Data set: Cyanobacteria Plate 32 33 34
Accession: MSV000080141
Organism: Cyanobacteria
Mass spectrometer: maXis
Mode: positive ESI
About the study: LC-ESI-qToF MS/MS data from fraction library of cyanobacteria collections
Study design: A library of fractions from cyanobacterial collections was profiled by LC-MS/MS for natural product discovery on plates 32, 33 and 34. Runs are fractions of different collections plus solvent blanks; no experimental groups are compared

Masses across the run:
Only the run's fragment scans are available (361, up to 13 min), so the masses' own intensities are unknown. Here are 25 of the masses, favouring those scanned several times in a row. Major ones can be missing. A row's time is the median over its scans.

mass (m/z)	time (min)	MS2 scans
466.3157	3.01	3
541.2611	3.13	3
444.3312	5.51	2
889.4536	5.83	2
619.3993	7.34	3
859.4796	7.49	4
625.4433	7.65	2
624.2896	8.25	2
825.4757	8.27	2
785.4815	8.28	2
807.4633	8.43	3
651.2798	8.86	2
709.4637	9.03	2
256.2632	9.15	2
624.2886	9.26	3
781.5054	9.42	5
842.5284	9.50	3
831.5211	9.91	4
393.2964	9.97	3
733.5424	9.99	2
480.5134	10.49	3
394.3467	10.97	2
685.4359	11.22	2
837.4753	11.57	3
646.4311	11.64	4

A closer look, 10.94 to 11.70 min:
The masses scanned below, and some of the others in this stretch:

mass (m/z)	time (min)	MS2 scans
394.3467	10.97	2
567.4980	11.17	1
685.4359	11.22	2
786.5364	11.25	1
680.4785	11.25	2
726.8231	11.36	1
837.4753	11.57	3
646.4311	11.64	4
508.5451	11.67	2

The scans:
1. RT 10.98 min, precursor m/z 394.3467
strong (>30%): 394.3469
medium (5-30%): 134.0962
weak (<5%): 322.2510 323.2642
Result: Likely DODPA, CC(C)(C)CC(C)(C)c1ccc(Nc2ccc(C(C)(C)CC(C)(C)C)cc2)cc1 (C28H43N, [M+H]+).
Candidates for C28H43N [M+H]+, with the chance of each:
DODPA, CC(C)(C)CC(C)(C)c1ccc(Nc2ccc(C(C)(C)CC(C)(C)C)cc2)cc1: 0.71
CCCCCC(C)(C)c1ccc(Nc2ccc(C(C)(C)CCCCC)cc2)cc1: 0.12
CCC(C)(C)C(C)(C)c1ccc(Nc2ccc(C(C)(C)C(C)(C)CC)cc2)cc1: 0.04
other: 0.13
Peak assignments:
134.0962: C9H12N+
322.2510: C23H32N+ from *C(C)(C)c1ccc(Nc2ccc(C(C)(C)CC(C)(C)C)cc2)cc1
394.3469: C28H44N+ (precursor)

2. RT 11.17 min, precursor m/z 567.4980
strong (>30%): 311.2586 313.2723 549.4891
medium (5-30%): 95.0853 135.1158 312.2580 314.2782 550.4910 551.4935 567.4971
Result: Losses from the precursor: H2O to 549.4891. Tentative formulas, best first: C35H67O5+, score 0.95. If right, neutral C35H66O5, [M+H]+. Under C35H67O5+: peaks explained: 549.4891 C35H65O4+, 313.2723 C19H37O3+, 311.2586 C19H35O3+, 135.1158 C10H15+, 95.0853 C7H11+. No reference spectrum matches.

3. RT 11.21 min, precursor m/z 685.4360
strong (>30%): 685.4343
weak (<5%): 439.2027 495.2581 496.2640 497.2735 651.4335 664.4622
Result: Best ion formula, uncertain: C42H63NaO4P+. This ion alone may not settle the call.

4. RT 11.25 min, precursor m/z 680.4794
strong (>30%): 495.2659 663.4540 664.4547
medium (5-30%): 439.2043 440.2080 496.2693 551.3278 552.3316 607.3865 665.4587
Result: Likely Tris(2,4-di-tert-butylphenyl)phosphate, CC(C)(C)c1ccc(OP(=O)(Oc2ccc(C(C)(C)C)cc2C(C)(C)C)Oc2ccc(C(C)(C)C)cc2C(C)(C)C)c(C(C)(C)C)c1 (C42H63O4P, [M+NH4]+). Class: Organic phosphoric acids and derivatives.
Candidates for C42H63O4P [M+NH4]+, with the chance of each:
Tris(2,4-di-tert-butylphenyl)phosphate, CC(C)(C)c1ccc(OP(=O)(Oc2ccc(C(C)(C)C)cc2C(C)(C)C)Oc2ccc(C(C)(C)C)cc2C(C)(C)C)c(C(C)(C)C)c1: 0.77
other: 0.23
Peak assignments:
439.2043: C26H32O4P+
440.2080: C26H33O4P+•
495.2659: C30H40O4P+
551.3278: C34H48O4P+
607.3865: C38H56O4P+
663.4540: C42H64O4P+

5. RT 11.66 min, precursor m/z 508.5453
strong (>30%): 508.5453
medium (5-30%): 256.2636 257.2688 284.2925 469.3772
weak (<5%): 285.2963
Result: Composition C34H70NO+; not identified further. This scan alone may not settle the call.

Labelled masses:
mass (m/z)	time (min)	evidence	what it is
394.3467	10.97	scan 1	likely DODPA, C28H43N [M+H]+, usually a lab contaminant
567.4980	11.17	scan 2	unknown
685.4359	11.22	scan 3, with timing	probably [M+Na]+ of the molecule that gives 680.4785 (likely Tris(2,4-di-tert-butylphenyl)phosphate), usually a lab contaminant
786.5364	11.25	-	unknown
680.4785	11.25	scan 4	likely Tris(2,4-di-tert-butylphenyl)phosphate, C42H63O4P [M+NH4]+, usually a lab contaminant
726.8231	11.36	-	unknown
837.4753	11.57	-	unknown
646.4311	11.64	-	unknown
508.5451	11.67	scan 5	probably C34H70NO+

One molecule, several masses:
- At 11.25 min, 2 masses probably come from one molecule, likely Tris(2,4-di-tert-butylphenyl)phosphate (C42H63O4P), usually a lab contaminant: 680.4785 [M+NH4]+ and 685.4359 [M+Na]+.